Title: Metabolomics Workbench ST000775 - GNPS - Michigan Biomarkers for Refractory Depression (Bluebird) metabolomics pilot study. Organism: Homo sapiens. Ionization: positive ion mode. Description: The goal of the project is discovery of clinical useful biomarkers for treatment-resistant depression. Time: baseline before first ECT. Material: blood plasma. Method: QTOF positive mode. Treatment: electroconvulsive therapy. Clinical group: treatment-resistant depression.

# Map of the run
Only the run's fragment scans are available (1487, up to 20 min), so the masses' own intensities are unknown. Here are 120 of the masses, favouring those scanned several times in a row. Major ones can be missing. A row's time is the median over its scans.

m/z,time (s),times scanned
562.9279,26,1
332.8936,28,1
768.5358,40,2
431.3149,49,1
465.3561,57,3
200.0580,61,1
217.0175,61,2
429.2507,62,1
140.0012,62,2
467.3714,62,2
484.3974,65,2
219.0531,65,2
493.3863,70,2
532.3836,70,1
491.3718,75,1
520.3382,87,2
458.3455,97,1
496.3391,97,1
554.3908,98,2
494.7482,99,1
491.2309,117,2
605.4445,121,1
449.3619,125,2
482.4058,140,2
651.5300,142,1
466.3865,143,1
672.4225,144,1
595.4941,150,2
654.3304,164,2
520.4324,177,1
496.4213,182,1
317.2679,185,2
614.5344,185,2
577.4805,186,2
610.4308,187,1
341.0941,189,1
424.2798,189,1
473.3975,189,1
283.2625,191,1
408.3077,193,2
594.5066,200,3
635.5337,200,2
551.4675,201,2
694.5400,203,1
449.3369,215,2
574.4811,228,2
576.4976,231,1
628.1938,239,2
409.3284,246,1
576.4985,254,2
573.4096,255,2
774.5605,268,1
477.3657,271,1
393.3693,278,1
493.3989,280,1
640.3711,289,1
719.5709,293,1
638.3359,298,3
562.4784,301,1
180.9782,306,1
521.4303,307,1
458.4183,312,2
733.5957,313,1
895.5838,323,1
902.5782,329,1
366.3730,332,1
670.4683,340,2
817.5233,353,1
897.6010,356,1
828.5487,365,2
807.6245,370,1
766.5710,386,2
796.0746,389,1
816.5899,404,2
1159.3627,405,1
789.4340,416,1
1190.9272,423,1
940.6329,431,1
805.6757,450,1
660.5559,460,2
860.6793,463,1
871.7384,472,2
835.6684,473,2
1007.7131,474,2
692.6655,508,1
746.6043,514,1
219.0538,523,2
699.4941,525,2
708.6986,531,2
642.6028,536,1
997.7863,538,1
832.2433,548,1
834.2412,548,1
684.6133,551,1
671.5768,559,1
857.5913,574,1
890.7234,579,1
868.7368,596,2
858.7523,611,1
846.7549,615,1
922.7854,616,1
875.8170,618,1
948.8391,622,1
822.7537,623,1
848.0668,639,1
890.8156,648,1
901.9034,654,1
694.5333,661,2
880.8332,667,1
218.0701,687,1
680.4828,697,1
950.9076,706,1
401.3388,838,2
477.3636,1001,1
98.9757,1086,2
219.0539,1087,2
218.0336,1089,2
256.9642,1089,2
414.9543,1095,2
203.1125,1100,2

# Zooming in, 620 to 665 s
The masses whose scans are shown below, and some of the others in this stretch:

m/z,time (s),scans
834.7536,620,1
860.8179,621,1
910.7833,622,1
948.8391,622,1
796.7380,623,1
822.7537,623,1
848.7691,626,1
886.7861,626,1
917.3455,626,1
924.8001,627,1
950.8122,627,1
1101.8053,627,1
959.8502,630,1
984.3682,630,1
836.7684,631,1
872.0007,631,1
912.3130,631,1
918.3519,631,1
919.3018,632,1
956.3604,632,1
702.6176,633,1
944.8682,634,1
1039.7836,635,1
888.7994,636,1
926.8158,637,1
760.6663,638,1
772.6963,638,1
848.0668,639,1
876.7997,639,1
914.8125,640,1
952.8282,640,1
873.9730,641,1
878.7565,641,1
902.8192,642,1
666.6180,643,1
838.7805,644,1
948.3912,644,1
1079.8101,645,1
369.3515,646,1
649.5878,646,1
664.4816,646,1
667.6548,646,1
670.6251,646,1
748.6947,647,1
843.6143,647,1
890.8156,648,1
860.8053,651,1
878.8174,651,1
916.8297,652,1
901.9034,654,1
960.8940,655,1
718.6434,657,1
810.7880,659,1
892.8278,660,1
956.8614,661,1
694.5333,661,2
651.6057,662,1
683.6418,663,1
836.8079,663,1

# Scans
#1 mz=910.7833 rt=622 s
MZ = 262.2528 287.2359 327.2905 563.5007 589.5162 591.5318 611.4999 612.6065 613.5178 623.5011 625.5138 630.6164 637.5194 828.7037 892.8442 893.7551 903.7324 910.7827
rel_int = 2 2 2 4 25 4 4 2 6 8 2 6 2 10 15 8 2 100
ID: The ion is C58H104NO6+.

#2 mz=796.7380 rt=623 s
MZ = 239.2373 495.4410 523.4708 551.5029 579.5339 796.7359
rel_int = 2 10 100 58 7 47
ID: Lipid: TG 46:0 (C49H94O6, [M+NH4]+).
Fragment ions: 495.4410 C31H59O4+; 523.4708 C33H63O4+; 551.5029 C35H67O4+; 579.5339 C37H71O4+; 796.7359 precursor

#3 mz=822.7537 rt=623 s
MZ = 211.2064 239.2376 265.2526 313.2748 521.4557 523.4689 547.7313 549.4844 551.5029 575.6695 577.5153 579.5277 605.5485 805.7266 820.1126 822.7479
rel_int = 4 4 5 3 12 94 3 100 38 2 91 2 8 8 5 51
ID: Level 3: TG 48:1 | C51H96O6 | [M+NH4]+.
Fragment ions: 211.2064 C14H27O+; 239.2376 C16H31O+; 265.2526 C18H33O+; 521.4557 C33H61O4+; 551.5029 C35H67O4+; 605.5485 C39H73O4+; 805.7266 C51H97O6+; 822.7479 precursor

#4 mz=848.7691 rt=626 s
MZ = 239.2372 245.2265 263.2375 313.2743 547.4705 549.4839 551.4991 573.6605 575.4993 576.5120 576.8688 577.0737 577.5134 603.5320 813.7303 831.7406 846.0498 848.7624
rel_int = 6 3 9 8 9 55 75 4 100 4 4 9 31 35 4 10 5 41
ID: Tentative composition C53H102NO6+. This spectrum alone may not be enough to confirm it.

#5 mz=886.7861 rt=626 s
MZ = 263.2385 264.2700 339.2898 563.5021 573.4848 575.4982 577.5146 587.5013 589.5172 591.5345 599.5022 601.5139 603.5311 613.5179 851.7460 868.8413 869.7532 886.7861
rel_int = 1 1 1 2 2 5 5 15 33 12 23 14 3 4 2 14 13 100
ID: The ion is C56H104NO6+. Likely class: Glycerolipids.
Fragment ions: 263.2385 C18H31O+; 264.2700 C18H34N+; 563.5021 C36H67O4+; 587.5013 C38H67O4+; 589.5172 C38H69O4+; 591.5345 C38H71O4+; 599.5022 C39H67O4+; 613.5179 C40H69O4+; 851.7460 C56H99O5+; 886.7861 precursor

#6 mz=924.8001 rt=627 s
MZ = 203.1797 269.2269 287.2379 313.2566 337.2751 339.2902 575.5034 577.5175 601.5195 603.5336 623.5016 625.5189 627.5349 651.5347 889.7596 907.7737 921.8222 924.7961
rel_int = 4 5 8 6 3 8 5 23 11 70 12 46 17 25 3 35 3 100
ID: triacylglycerol; TG 56:6; C59H102O6; [M+NH4]+.
Fragment ions: 203.1797 C15H23+; 269.2269 C20H29+; 287.2379 C20H31O+; 337.2751 C21H37O3+; 339.2902 C21H39O3+; 575.5034 C37H67O4+; 577.5175 C37H69O4+; 601.5195 C39H69O4+; 603.5336 C39H71O4+; 623.5016 C41H67O4+; 625.5189 C41H69O4+; 627.5349 C41H71O4+; 651.5347 C43H71O4+; 907.7737 C59H103O6+; 924.7961 precursor

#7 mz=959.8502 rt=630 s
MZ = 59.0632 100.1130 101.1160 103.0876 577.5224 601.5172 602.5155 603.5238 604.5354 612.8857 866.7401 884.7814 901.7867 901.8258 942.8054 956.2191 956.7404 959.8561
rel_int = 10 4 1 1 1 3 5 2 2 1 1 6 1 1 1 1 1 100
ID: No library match. No confident formula. By mass alone: 103.0876 C4H11N2O+, 100.1130 C6H14N+.

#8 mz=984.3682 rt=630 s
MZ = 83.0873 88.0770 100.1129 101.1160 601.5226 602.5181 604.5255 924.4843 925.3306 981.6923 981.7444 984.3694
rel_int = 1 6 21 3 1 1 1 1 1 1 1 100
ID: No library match. No confident formula. By mass alone: 100.1129 C6H14N+, 88.0770 C4H10NO+.

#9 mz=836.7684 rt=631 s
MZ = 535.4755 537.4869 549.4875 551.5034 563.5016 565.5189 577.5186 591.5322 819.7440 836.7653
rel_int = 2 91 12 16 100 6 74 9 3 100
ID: Level 3: TG 49:1 | C52H98O6 | [M+NH4]+.
Fragment ions: 537.4869 C34H65O4+; 549.4875 C35H65O4+; 551.5034 C35H67O4+; 563.5016 C36H67O4+; 565.5189 C36H69O4+; 577.5186 C37H69O4+; 836.7653 precursor

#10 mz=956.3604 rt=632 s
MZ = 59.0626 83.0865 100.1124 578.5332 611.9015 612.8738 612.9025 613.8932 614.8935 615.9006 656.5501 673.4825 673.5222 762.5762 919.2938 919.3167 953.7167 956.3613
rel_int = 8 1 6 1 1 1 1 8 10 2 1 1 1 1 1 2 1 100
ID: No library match. No confident formula. By mass alone: 100.1124 C6H14N+, 83.0865 C6H11+.

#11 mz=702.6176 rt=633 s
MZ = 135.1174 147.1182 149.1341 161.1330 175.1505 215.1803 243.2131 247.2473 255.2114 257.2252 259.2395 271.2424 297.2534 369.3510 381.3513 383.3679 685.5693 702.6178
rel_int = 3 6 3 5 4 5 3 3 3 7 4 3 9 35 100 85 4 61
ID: [M+NH4]+ of C48H76O2; a weak lead is SE 28:1/20:5, CCC=CCC=CCC=CCC=CCC=CCCCC(=O)OC1CCC2(C)C(=CCC3C2CCC2(C)C(C(C)CCC(C)C(C)C)CCC32)C1 or something close to it. Likely class: Steroids and steroid derivatives.
Fragment ions: 147.1182 C11H15+; 161.1330 C12H17+; 215.1803 C16H23+; 369.3510 C27H45+; 381.3513 C28H45+; 383.3679 C28H47+; 702.6178 precursor

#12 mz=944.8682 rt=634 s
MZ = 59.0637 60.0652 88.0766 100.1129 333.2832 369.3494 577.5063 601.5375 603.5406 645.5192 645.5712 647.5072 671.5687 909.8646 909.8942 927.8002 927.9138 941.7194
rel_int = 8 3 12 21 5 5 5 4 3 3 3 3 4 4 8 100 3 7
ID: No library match. No confident formula. By mass alone: 100.1129 C6H14N+, 88.0766 C4H10NO+.

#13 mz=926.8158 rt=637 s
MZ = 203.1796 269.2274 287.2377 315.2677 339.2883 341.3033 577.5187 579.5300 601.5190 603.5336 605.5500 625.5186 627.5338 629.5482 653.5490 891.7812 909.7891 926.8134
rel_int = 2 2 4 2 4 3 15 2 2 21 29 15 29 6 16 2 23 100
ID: [M+NH4]+ of TG 56:5, C59H104O6 (rule-based lipid annotation). Sum composition; the individual chains are not resolved.
Fragment ions: 203.1796 C15H23+; 269.2274 C20H29+; 287.2377 C20H31O+; 315.2677 C22H35O+; 339.2883 C21H39O3+; 577.5187 C37H69O4+; 601.5190 C39H69O4+; 603.5336 C39H71O4+; 605.5500 C39H73O4+; 625.5186 C41H69O4+; 627.5338 C41H71O4+; 629.5482 C41H73O4+; 653.5490 C43H73O4+; 891.7812 C59H103O5+; 909.7891 C59H105O6+; 926.8134 precursor

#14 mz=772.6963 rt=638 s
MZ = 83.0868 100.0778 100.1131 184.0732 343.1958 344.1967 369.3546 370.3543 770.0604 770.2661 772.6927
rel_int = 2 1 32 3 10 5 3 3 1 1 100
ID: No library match. No confident formula. By mass alone: 100.1131 C6H14N+, 83.0868 C6H11+.

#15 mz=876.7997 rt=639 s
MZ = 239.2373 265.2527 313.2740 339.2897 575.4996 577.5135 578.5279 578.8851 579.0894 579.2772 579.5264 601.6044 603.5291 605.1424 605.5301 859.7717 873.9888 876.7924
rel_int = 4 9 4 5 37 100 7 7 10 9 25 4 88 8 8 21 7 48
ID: Tentative composition C55H106NO6+. This spectrum alone may not be enough to confirm it.

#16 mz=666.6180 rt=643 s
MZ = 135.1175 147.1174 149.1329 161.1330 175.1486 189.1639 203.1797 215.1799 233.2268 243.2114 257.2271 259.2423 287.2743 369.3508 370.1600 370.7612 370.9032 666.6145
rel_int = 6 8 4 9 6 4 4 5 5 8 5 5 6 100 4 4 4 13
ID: [M+NH4]+ of CE 18:2, C45H76O2 (rule-based lipid annotation).
Fragment ions: 135.1175 C10H15+; 147.1174 C11H15+; 149.1329 C11H17+; 161.1330 C12H17+; 175.1486 C13H19+; 189.1639 C14H21+; 203.1797 C15H23+; 215.1799 C16H23+; 233.2268 C17H29+; 243.2114 C18H27+; 257.2271 C19H29+; 259.2423 C19H31+; 287.2743 C21H35+; 369.3508 C27H45+; 666.6145 precursor

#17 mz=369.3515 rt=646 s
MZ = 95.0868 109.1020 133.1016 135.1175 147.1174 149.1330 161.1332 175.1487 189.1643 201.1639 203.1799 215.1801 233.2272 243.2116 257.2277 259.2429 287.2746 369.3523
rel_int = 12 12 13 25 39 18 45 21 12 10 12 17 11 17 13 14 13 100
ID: The ion is C27H45+. Likely class: Steroids and steroid derivatives. Possibly formed in the source.
Fragment ions: 95.0868 C7H11+; 109.1020 C8H13+; 133.1016 C10H13+; 135.1175 C10H15+; 147.1174 C11H15+; 149.1330 C11H17+; 161.1332 C12H17+; 175.1487 C13H19+; 189.1643 C14H21+; 201.1639 C15H21+; 203.1799 C15H23+; 215.1801 C16H23+; 233.2272 C17H29+; 243.2116 C18H27+; 257.2277 C19H29+; 259.2429 C19H31+; 287.2746 C21H35+; 369.3523 precursor

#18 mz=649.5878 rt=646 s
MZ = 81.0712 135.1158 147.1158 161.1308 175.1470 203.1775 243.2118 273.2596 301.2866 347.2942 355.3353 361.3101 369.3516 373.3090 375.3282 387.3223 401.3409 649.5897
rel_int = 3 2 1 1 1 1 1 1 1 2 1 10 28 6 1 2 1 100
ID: Appears at about the same time as scan 16, and the two masses fit one molecule, C45H76O2, as [M+NH4]+ there and [M+H]+ here. A weak lead: CE 18:2, C45H76O2, [M+H]+.
Fragment ions: 81.0712 C6H9+; 243.2118 C18H27+; 347.2942 C23H39O2+; 355.3353 C26H43+; 361.3101 C24H41O2+; 369.3516 C27H45+; 373.3090 C25H41O2+; 649.5897 precursor

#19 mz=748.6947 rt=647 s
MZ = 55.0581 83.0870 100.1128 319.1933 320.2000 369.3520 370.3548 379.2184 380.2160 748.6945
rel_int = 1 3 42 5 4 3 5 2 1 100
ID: Tentative composition C51H90NO2+.
Fragment ions: 369.3520 C27H45+; 748.6945 precursor

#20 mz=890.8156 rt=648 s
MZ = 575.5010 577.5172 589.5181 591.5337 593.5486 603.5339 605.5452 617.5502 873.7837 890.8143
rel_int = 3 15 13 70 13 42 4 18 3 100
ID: Level 3: TG 53:2 | C56H104O6 | [M+NH4]+. Sum composition; the individual chains are not resolved.
Fragment ions: 577.5172 C37H69O4+; 589.5181 C38H69O4+; 591.5337 C38H71O4+; 593.5486 C38H73O4+; 603.5339 C39H71O4+; 617.5502 C40H73O4+; 890.8143 precursor

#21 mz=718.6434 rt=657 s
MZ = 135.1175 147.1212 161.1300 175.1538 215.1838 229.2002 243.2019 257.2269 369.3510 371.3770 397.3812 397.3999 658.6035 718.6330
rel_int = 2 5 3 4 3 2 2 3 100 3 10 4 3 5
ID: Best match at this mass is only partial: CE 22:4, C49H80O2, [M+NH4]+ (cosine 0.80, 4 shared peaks). No confident formula.

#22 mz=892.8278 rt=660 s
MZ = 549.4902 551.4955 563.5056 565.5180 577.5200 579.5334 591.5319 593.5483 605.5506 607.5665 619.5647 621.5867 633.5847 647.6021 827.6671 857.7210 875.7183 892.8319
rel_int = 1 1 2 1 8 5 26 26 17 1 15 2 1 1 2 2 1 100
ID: Level 3: TG 53:1 | C56H106O6 | [M+NH4]+. Sum composition; the individual chains are not resolved.
Fragment ions: 563.5056 C36H67O4+; 565.5180 C36H69O4+; 577.5200 C37H69O4+; 579.5334 C37H71O4+; 593.5483 C38H73O4+; 605.5506 C39H73O4+; 619.5647 C40H75O4+; 621.5867 C40H77O4+; 633.5847 C41H77O4+; 892.8319 precursor

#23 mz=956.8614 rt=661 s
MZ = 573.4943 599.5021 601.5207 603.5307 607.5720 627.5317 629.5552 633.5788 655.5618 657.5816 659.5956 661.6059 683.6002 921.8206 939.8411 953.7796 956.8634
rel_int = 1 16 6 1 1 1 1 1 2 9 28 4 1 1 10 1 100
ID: triacylglycerol; TG 58:4; C61H110O6; [M+NH4]+.
Fragment ions: 599.5021 C39H67O4+; 601.5207 C39H69O4+; 657.5816 C43H77O4+; 659.5956 C43H79O4+; 661.6059 C42H79NO4+•; 939.8411 C61H111O6+; 956.8634 precursor

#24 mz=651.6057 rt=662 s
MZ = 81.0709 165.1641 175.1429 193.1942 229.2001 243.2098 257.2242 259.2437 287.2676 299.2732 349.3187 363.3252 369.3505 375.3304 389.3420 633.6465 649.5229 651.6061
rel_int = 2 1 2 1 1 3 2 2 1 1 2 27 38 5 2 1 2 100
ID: A weak lead: CE 18:1, C45H78O2, [M+H]+.
Fragment ions: 81.0709 C6H9+; 259.2437 C19H31+; 363.3252 C24H43O2+; 369.3505 C27H45+; 389.3420 C26H45O2+; 651.6061 precursor

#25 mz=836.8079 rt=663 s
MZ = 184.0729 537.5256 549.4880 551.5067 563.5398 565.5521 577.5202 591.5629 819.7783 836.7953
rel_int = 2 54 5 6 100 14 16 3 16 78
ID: Tentative composition C53H106NO5+.
Fragment ions: 537.5256 C35H69O3+; 551.5067 C35H67O4+; 563.5398 C37H71O3+; 819.7783 C53H103O5+

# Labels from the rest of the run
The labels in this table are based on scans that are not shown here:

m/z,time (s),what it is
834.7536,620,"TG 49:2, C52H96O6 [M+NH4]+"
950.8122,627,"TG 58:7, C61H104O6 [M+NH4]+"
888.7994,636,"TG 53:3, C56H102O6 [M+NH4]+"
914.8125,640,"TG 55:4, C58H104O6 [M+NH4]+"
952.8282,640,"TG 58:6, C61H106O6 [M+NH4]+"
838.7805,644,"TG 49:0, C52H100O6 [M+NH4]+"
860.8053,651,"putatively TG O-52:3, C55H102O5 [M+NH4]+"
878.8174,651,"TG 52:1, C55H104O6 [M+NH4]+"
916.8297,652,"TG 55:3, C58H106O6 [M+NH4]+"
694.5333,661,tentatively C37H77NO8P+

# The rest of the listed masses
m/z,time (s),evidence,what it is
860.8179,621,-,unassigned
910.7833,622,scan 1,probably C58H104NO6+
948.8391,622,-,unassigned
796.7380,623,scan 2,"TG 46:0, C49H94O6 [M+NH4]+"
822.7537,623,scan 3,"TG 48:1, C51H96O6 [M+NH4]+"
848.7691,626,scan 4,tentatively C53H102NO6+
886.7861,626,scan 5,C56H104NO6+
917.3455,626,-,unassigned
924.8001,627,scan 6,"TG 56:6, C59H102O6 [M+NH4]+"
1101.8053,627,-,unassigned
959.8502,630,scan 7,unassigned
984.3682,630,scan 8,unassigned
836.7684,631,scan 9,"TG 49:1, C52H98O6 [M+NH4]+"
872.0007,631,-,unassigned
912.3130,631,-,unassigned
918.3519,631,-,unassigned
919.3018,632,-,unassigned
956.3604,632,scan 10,unassigned
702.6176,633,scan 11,"tentatively SE 28:1/20:5 or an isomer, C48H76O2 [M+NH4]+"
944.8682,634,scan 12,unassigned
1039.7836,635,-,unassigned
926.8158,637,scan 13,"TG 56:5, C59H104O6 [M+NH4]+"
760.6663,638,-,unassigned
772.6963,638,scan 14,unassigned
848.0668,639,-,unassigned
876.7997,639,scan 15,tentatively C55H106NO6+
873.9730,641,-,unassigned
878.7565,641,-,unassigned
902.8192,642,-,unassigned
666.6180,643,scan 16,"CE 18:2, C45H76O2 [M+NH4]+"
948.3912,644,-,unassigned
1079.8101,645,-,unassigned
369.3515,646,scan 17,C27H45+
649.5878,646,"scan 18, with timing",probably [M+H]+ of the molecule that gives 666.6180 (CE 18:2)
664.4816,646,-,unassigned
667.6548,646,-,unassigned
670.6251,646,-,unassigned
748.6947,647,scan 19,tentatively C51H90NO2+
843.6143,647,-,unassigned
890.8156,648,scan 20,"TG 53:2, C56H104O6 [M+NH4]+"
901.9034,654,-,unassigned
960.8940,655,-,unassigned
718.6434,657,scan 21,unassigned
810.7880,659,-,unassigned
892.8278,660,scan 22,"TG 53:1, C56H106O6 [M+NH4]+"
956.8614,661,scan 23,"TG 58:4, C61H110O6 [M+NH4]+"
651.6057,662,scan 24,"tentatively CE 18:1, C45H78O2 [M+H]+"
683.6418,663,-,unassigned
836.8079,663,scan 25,tentatively C53H106NO5+

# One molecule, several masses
- At 643 s, 2 masses probably come from one molecule, CE 18:2 (C45H76O2): 666.6180 [M+NH4]+ and 649.5878 [M+H]+.